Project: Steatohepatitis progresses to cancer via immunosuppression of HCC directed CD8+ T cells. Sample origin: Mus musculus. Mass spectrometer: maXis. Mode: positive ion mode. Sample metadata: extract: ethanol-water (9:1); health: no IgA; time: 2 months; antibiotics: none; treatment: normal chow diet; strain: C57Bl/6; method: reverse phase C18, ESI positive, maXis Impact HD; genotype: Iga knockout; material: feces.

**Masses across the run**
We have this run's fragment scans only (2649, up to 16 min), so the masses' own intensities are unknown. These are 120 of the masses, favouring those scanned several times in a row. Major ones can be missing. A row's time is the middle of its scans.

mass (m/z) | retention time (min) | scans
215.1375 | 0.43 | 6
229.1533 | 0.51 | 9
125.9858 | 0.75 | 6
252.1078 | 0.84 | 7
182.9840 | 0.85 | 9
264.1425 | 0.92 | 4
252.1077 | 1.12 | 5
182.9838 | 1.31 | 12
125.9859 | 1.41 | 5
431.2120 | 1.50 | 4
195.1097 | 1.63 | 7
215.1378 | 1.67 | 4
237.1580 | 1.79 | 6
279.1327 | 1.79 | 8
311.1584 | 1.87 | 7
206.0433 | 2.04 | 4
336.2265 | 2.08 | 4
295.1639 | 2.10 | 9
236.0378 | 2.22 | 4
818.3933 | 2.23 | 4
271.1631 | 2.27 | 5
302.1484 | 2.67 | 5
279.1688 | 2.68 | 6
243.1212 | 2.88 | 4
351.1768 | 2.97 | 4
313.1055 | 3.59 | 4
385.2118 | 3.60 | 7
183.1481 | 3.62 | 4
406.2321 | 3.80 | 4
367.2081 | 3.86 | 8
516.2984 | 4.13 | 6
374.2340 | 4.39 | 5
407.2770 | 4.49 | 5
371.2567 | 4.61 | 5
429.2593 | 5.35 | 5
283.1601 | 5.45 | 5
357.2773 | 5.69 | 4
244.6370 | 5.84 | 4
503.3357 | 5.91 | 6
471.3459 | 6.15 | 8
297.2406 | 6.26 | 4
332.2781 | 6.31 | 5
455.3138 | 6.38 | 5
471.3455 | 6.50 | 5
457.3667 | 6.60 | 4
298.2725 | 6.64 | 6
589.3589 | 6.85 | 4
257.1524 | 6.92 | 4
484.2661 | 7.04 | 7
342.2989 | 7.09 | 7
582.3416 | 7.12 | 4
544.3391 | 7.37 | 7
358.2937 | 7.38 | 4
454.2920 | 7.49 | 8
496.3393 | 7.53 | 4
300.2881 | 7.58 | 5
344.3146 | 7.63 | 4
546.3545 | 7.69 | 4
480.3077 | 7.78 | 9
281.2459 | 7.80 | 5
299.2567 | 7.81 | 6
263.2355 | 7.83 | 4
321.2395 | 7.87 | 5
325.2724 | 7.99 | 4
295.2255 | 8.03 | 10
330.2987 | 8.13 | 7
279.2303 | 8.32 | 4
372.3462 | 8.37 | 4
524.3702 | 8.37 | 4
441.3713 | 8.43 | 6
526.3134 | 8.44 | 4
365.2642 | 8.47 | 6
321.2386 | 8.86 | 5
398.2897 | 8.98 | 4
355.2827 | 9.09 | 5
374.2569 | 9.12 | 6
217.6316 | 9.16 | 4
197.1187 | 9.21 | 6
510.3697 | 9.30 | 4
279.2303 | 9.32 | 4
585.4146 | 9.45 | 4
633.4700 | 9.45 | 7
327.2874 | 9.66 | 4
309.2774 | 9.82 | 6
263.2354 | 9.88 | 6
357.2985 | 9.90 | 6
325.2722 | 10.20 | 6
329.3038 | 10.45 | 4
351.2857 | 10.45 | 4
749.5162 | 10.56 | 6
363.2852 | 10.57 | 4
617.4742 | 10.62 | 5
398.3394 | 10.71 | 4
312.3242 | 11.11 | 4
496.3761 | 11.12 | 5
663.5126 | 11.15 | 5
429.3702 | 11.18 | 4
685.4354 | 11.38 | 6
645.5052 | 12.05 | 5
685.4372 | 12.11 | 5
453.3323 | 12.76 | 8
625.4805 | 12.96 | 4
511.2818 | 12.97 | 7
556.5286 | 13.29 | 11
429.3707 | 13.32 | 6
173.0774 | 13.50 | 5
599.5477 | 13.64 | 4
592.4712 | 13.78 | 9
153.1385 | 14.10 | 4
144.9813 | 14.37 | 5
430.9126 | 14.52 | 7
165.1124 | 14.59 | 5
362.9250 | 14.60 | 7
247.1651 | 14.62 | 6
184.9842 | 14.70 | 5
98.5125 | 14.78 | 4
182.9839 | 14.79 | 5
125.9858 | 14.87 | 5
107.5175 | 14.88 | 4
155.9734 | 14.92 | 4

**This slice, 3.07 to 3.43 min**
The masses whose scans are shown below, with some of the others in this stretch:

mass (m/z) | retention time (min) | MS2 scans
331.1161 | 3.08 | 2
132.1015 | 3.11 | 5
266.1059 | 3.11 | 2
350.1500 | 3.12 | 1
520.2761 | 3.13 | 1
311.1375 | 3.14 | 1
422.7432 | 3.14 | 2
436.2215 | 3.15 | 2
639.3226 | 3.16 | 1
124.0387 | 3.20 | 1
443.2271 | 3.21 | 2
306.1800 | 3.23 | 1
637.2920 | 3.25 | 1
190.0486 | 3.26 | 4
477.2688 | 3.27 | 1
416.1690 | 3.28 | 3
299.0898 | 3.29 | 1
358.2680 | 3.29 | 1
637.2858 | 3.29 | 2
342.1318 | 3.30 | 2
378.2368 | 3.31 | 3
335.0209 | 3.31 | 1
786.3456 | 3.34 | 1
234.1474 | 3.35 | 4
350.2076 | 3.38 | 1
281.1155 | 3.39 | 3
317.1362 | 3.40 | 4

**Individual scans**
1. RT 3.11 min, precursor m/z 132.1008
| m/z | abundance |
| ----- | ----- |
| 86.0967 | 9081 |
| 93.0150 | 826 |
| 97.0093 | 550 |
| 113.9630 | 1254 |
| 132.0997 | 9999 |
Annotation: C6H14NO2+; most likely C6H13NO2 as [M+H]+. No structure assigned. Likely class: Carboxylic acids and derivatives.
Chance of each structure for C6H13NO2 [M+H]+: Leucine, CC(C)CC(N)C(=O)O: 0.07; Isoleucine, CCC(C)C(N)C(=O)O: 0.05; none of these: 0.88
Peaks: 86.0967 = C5H12N+ (loss of CH2O2); 132.0997 = C6H14NO2+ (precursor)

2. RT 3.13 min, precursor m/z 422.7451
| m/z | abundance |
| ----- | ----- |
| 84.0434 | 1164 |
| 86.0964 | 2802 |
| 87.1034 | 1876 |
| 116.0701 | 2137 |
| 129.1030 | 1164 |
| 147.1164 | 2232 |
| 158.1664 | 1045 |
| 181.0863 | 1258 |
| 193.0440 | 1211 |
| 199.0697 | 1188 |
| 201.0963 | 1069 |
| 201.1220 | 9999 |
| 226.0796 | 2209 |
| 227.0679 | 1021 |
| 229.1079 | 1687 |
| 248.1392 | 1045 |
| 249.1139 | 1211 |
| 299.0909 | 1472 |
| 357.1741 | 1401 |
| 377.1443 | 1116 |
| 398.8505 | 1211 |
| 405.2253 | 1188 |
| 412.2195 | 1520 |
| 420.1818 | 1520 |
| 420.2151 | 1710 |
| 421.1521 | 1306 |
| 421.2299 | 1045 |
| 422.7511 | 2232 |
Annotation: Fragments with one fitting formula: 147.1164 C11H15+, 129.1030 C6H13N2O+, 116.0701 C5H10NO2+, 86.0964 C5H12N+.

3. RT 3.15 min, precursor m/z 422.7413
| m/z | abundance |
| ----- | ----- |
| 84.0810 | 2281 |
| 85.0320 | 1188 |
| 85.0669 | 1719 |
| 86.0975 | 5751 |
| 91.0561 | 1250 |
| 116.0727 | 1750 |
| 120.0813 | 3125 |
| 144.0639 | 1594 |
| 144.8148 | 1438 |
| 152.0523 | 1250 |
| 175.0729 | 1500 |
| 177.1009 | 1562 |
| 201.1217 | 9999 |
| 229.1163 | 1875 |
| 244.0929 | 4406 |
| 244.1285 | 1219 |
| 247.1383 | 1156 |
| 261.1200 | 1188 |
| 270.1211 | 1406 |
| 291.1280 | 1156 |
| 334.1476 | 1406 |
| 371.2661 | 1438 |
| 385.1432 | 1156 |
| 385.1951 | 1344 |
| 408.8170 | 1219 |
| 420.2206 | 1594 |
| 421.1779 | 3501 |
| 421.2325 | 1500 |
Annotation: Fragments with one fitting formula: 86.0975 C5H12N+, 84.0810 C5H10N+.

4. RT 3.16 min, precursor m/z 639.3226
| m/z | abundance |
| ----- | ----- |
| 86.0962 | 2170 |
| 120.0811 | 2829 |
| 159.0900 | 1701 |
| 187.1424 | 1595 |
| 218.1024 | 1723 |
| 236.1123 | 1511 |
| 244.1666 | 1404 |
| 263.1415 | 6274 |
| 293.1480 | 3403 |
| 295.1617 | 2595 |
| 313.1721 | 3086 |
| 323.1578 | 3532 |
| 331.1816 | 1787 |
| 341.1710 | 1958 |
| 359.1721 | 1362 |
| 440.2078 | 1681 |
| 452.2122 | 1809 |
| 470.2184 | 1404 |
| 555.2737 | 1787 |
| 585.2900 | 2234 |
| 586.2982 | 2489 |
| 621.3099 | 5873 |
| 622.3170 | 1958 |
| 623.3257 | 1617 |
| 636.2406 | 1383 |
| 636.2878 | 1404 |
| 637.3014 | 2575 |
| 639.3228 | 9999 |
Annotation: Formula candidates: C33H48N2NaO9+ 0.32; C35H47N2O9+ 0.13. Neutral losses: H2O to 621.3099, 3 H2O to 585.2900. Fragments with one fitting formula: 86.0962 C5H12N+.

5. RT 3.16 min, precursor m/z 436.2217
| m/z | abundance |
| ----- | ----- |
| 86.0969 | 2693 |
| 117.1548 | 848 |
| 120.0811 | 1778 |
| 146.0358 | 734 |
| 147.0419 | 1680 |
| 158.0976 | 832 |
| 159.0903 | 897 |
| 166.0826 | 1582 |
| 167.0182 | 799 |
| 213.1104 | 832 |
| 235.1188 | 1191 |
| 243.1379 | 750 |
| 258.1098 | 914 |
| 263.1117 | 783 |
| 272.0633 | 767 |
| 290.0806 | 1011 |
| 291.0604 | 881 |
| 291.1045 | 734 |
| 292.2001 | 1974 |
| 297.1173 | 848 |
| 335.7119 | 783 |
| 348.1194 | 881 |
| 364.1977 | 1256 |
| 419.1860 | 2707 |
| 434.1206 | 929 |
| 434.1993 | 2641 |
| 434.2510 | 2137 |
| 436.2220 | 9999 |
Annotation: Best ion formula, uncertain: C25H30N3O4+. A better scan would help confirm this.
Peaks: 86.0969 = C5H12N+; 120.0811 = C8H10N+; 159.0903 = C10H11N2+; 166.0826 = C4H12N3O4+; 213.1104 = C11H17O4+; 243.1379 = C16H19O2+; 258.1098 = C15H16NO3+; 272.0633 = C13H10N3O4+; 290.0806 = C18H12NO3+; 348.1194 = C21H18NO4+ (loss of C4H12N2); 364.1977 = C22H26N3O2+ (loss of C3H4O2); 436.2220 = C25H30N3O4+ (precursor)

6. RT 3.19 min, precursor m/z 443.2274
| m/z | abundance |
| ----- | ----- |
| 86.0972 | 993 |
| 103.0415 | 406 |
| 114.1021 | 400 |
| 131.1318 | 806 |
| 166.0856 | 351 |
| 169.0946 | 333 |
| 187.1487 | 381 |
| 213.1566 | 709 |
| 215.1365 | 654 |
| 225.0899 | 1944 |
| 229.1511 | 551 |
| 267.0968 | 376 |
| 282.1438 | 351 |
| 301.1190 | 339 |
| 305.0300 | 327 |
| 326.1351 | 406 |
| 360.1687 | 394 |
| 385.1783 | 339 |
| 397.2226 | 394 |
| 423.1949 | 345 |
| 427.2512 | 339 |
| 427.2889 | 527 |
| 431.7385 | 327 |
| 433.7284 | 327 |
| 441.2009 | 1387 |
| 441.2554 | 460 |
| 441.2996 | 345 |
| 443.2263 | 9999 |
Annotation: Neutral losses: CH2O2 to 397.2226. Fragments with one fitting formula: 86.0972 C5H12N+.

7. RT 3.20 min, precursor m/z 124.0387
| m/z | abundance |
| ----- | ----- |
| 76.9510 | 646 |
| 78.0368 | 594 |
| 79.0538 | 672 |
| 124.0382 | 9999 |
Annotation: Best ion formula, uncertain: C6H6NO2+.

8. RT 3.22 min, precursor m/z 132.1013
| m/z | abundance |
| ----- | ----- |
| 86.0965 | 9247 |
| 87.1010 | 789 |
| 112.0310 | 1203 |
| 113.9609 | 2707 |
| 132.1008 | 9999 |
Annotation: [M+H]+ of C6H13NO2; a weak lead is Leucine, CC(C)CC(N)C(=O)O or something close to it. Likely class: Carboxylic acids and derivatives.
Peaks: 86.0965 = C5H12N+ (loss of CH2O2); 132.1008 = C6H14NO2+ (precursor)

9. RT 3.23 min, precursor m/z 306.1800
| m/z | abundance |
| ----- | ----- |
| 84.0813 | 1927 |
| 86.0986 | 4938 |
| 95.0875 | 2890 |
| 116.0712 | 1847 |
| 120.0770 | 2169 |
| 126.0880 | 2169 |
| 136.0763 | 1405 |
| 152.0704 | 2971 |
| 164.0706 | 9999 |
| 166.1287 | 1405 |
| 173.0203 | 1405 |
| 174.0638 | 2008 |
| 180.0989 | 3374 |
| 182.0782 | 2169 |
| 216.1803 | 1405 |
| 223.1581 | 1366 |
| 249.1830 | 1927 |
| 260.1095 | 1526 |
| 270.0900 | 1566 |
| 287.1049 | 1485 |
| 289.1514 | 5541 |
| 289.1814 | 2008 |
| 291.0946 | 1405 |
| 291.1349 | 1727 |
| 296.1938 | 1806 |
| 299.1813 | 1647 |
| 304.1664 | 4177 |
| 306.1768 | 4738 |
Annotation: Best ion formula, uncertain: C16H24N3O3+.

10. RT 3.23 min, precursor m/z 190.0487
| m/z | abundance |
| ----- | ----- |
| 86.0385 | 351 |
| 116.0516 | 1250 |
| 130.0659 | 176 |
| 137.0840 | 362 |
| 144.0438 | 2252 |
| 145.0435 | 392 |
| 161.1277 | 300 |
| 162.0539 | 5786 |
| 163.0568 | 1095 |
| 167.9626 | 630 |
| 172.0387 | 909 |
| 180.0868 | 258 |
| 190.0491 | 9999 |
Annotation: C10H8NO3+; most likely C10H7NO3 as [M+H]+. No structure assigned. A better scan would help confirm this.
Chance of each structure for C10H7NO3 [M+H]+: Kynurenic acid, O=C(O)c1cc(=O)c2ccccc2[nH]1: 0.28; 8-hydroxy-2-quinolinecarboxylic acid, O=C(O)c1ccc2cccc(O)c2n1: 0.08; none of these: 0.64
Peaks: 144.0438 = C9H6NO+ (loss of CH2O2); 162.0539 = C9H8NO2+ (loss of CO); 172.0387 = C10H6NO2+ (loss of H2O); 190.0491 = C10H8NO3+ (precursor)

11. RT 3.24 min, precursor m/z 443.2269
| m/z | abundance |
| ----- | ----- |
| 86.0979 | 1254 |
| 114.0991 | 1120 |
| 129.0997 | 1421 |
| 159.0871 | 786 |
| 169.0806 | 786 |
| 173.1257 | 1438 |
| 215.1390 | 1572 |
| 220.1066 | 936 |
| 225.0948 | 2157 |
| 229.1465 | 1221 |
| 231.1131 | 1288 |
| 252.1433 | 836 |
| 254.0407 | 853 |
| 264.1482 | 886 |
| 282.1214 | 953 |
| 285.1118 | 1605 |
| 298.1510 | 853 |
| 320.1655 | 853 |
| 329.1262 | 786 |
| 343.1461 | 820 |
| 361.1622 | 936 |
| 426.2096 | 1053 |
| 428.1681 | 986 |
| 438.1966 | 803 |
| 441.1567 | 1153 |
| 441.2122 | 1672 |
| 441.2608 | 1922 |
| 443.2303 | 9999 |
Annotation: Best ion formula, uncertain: C23H31N4O5+. This ion alone may not settle the call.
Peaks: 159.0871 = C5H11N4O2+; 169.0806 = C4H13N2O5+; 215.1390 = C10H19N2O3+; 220.1066 = C11H14N3O2+; 225.0948 = C9H13N4O3+; 231.1131 = C13H15N2O2+; 264.1482 = C17H18N3+; 282.1214 = C16H16N3O2+; 285.1118 = C17H17O4+; 320.1655 = C21H22NO2+; 329.1262 = C21H17N2O2+; 361.1622 = C21H21N4O2+; 443.2303 = C23H31N4O5+ (precursor)

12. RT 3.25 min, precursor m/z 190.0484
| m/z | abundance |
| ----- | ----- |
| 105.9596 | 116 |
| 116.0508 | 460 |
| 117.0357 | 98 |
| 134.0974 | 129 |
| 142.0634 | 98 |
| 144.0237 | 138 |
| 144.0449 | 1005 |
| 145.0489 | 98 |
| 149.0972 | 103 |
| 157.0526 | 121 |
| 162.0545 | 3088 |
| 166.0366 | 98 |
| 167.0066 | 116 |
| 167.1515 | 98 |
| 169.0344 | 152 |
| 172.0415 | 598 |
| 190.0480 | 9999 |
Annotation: C10H8NO3+; most likely C10H7NO3 as [M+H]+. No structure assigned. A better scan would help confirm this.
Chance of each structure for C10H7NO3 [M+H]+: Kynurenic acid, O=C(O)c1cc(=O)c2ccccc2[nH]1: 0.28; 8-hydroxy-2-quinolinecarboxylic acid, O=C(O)c1ccc2cccc(O)c2n1: 0.08; none of these: 0.64
Peaks: 144.0449 = C9H6NO+ (loss of CH2O2); 162.0545 = C9H8NO2+ (loss of CO); 190.0480 = C10H8NO3+ (precursor)

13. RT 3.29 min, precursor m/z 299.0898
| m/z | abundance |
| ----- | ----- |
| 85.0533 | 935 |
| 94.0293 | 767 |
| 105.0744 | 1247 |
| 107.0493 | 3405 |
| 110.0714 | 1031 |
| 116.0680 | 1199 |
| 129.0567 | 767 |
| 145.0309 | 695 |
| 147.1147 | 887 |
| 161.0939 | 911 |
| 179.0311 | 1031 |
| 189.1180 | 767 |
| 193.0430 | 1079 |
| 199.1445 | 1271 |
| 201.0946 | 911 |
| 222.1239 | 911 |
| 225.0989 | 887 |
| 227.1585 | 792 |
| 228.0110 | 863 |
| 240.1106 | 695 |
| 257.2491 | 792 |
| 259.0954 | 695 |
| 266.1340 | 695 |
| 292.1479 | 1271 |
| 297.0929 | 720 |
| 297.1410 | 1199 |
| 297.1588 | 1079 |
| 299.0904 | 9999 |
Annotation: Best ion formula, uncertain: C17H15O5+.

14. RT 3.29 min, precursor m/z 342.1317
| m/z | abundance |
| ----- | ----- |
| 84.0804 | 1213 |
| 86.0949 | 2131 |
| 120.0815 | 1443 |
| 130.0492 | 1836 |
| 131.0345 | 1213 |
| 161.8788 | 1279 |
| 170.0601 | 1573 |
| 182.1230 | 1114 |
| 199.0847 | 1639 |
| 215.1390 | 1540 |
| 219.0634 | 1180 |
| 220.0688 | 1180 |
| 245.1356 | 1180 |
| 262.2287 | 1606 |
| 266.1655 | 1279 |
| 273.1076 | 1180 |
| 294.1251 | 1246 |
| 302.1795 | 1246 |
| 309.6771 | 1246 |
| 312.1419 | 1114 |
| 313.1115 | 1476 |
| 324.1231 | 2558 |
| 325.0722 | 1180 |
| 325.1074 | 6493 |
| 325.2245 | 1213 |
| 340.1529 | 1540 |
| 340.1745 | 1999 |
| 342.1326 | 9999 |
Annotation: Formula candidates: C19H20NO5+ 0.76; C19H21ClN3O+ 0.10. Assuming C19H20NO5+: assigned ions: 325.1074 C19H17O5+, 324.1231 C19H18NO4+, 219.0634 C12H11O4+, 170.0601 C11H8NO+, 131.0345 C5H7O4+. Neutral losses: NH3 to 325.1074, H2O to 324.1231.

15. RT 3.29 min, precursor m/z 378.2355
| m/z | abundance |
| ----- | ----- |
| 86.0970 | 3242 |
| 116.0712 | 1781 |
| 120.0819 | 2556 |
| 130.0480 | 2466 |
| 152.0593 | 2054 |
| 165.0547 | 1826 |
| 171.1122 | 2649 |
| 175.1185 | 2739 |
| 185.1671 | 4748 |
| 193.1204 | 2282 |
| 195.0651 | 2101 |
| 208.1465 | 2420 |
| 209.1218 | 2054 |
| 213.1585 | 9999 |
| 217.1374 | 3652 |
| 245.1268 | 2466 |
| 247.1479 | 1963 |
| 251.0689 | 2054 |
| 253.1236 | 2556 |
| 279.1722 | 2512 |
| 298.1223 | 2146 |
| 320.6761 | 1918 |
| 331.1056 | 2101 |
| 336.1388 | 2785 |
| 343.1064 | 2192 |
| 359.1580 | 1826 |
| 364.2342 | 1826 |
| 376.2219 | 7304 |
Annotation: Ion formula C20H32N3O4+; adduct and structure open. A better scan would help confirm this.

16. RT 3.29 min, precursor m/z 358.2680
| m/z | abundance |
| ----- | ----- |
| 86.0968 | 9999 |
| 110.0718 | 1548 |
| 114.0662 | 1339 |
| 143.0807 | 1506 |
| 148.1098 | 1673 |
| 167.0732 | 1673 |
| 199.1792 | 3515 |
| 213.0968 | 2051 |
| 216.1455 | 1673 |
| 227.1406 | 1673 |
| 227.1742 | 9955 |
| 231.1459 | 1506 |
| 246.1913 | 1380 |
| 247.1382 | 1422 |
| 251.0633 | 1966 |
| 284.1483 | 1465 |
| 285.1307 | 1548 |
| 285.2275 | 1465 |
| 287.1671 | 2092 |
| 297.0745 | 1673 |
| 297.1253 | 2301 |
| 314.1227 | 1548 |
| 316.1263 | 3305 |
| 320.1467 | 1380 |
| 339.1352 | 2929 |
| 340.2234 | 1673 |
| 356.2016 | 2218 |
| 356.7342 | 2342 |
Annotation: C18H36N3O4+; most likely C18H35N3O4 as [M+H]+. No structure assigned. A better scan would help confirm this.
Peaks: 86.0968 = C5H12N+; 114.0662 = C4H8N3O+; 143.0807 = C6H11N2O2+; 148.1098 = C10H14N+; 199.1792 = C11H23N2O+; 227.1742 = C12H23N2O2+

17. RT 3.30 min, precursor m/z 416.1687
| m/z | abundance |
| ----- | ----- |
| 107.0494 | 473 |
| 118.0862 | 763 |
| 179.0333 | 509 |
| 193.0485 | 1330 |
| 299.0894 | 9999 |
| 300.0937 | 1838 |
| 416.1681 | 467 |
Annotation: Ion formula C22H26NO7+; adduct and structure open.
Peaks: 107.0494 = C7H7O+; 118.0862 = C5H12NO2+; 179.0333 = C9H7O4+; 193.0485 = C10H9O4+; 299.0894 = C17H15O5+; 416.1681 = C22H26NO7+ (precursor)

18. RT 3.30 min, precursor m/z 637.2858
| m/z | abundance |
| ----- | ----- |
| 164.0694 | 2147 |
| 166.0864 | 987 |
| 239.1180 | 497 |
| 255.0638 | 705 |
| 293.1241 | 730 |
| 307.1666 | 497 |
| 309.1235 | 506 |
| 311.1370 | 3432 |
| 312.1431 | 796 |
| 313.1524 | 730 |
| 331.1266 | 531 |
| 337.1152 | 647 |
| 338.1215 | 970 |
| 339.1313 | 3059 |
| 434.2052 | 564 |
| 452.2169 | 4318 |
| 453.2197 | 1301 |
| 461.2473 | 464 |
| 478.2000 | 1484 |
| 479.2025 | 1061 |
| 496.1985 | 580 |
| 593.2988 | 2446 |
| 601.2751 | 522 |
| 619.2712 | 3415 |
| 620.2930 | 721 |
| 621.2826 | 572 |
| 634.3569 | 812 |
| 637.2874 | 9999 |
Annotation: C33H41N4O9+; most likely C33H40N4O9 as [M+H]+. No structure assigned.
Chance of each structure for C33H40N4O9 [M+H]+: CC1=C(CCC(=O)O)C(=Cc2[nH]c(CC3NC(=O)C(C(O)CO)=C3C)c(C)c2CCC(=O)O)N=C1C=C1NC(=O)C(C)=C1CCO (in silico): 0.06; Cc1c(C=O)[nH]c(Cc2[nH]c3c(c2C)C(=O)C(C(=O)O)C3c2[nH]c(CC3NC(=O)C(CO)C3C)c(C)c2CCC(=O)O)c1CCO (in silico): 0.04; none of these: 0.90
Peaks: 164.0694 = C9H10NO2+; 166.0864 = C9H12NO2+; 239.1180 = C15H15N2O+; 311.1370 = C18H19N2O3+; 313.1524 = C18H21N2O3+; 331.1266 = C17H19N2O5+; 338.1215 = C16H20NO7+; 434.2052 = C25H28N3O4+; 593.2988 = C32H41N4O7+ (loss of CO2); 619.2712 = C33H39N4O8+ (loss of H2O); 637.2874 = C33H41N4O9+ (precursor)

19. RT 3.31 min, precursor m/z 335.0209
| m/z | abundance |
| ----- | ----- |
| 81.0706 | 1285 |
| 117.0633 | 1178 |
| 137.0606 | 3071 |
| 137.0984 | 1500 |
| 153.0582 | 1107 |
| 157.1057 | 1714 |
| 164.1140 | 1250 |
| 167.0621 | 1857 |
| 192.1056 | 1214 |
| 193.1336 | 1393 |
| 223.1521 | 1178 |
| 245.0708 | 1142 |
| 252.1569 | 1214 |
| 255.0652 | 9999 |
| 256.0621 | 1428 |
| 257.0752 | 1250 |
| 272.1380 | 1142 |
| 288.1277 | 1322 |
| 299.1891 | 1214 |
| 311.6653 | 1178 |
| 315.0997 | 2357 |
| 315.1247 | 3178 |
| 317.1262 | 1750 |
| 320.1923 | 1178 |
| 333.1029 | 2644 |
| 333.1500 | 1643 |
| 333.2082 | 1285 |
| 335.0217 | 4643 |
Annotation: Neutral losses: SO3 to 255.0652. Fragments with one fitting formula: 81.0706 C6H9+.

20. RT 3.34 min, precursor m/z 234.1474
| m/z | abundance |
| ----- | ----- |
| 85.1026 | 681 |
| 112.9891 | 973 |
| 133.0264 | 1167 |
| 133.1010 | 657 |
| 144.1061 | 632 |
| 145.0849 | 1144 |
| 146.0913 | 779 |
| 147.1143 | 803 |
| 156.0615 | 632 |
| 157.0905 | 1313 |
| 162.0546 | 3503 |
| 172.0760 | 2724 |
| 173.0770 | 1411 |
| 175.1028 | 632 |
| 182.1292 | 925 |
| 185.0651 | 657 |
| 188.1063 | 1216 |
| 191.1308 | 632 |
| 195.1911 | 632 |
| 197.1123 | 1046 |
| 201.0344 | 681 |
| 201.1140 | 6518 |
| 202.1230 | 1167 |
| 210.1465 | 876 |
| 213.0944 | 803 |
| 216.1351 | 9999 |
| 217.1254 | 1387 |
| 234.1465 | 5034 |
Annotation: Ion formula C14H20NO2+; adduct and structure open.
Peaks: 133.0264 = C8H5O2+; 133.1010 = C10H13+; 162.0546 = C9H8NO2+ (loss of C5H12); 172.0760 = C11H10NO+; 188.1063 = C12H14NO+ (loss of C2H6O); 202.1230 = C13H16NO+ (loss of CH4O); 216.1351 = C14H18NO+ (loss of H2O); 234.1465 = C14H20NO2+ (precursor)

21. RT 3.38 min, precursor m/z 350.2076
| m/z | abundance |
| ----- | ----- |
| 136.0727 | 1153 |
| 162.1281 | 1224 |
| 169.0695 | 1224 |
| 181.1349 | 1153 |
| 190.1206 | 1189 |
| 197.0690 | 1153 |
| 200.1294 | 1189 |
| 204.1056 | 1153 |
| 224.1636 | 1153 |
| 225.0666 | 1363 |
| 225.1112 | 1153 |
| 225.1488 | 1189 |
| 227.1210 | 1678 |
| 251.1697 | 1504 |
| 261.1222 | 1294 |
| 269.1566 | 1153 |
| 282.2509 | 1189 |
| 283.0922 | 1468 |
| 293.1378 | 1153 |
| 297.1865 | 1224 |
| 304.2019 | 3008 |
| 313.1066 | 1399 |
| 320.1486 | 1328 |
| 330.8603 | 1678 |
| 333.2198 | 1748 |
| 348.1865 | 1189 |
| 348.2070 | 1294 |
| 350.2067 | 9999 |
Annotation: Ion formula C18H28N3O4+; adduct and structure open. A better scan would help confirm this.

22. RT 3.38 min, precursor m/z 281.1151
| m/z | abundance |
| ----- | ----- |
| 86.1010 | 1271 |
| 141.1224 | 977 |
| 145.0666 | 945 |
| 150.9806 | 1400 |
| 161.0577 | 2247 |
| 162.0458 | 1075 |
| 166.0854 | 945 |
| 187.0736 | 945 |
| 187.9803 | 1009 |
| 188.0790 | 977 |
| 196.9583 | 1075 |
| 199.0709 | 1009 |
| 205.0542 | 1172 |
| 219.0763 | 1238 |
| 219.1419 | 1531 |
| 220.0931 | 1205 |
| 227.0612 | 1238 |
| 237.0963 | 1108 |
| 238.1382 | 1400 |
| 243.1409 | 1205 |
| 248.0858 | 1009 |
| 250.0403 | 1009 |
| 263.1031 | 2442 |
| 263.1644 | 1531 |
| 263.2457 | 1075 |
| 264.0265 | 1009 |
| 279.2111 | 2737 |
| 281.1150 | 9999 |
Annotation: Best ion formula, uncertain: C18H17O3+. A better scan would help confirm this. Much of the strong signal is not assigned to this ion.

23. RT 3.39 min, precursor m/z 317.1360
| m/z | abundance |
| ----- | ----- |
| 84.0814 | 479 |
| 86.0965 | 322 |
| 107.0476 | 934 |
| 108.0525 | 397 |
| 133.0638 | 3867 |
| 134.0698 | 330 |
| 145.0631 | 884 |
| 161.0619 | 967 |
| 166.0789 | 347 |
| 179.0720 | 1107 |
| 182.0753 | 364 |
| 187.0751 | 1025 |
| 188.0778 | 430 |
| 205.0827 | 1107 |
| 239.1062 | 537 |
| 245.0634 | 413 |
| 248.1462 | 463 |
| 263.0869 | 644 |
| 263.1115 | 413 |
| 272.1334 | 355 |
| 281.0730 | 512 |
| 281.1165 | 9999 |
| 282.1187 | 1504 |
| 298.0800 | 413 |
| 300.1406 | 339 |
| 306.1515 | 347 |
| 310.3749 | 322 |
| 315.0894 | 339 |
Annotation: C18H21O5+; most likely C18H20O5 as [M+H]+. No structure assigned. A better scan would help confirm this.
Peaks: 107.0476 = C7H7O+; 133.0638 = C9H9O+; 145.0631 = C10H9O+; 187.0751 = C12H11O2+; 205.0827 = C12H13O3+; 239.1062 = C16H15O2+ (loss of C2H6O3); 281.1165 = C18H17O3+ (loss of 2 H2O)

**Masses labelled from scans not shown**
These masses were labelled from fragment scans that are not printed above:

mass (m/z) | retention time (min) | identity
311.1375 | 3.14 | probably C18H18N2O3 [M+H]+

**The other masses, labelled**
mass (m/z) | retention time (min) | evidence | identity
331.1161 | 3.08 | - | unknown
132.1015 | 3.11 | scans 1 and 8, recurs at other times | tentatively Leucine or an isomer, C6H13NO2 [M+H]+ (perhaps background, or a peak's tail)
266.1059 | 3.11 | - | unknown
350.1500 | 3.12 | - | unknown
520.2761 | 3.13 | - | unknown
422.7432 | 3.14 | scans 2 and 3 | unknown
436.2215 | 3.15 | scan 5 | tentatively C25H30N3O4+
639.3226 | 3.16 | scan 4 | unknown
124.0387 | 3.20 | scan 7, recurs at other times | tentatively C6H6NO2+ (perhaps background, or a peak's tail)
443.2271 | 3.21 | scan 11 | tentatively C23H31N4O5+
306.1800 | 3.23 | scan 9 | tentatively C16H24N3O3+
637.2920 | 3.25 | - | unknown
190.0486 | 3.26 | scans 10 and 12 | probably C10H7NO3 [M+H]+
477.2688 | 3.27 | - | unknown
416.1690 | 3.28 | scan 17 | C22H26NO7+
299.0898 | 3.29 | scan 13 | tentatively C17H15O5+
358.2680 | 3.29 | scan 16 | probably C18H35N3O4 [M+H]+
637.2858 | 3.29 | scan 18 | probably C33H40N4O9 [M+H]+
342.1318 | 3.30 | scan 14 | unknown
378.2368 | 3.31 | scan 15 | probably C20H32N3O4+
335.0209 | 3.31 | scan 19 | unknown
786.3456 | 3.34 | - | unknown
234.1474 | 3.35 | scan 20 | C14H20NO2+
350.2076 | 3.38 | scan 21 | probably C18H28N3O4+
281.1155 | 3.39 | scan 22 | tentatively C18H17O3+ (the spectrum may be mixed)
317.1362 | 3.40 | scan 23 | probably C18H20O5 [M+H]+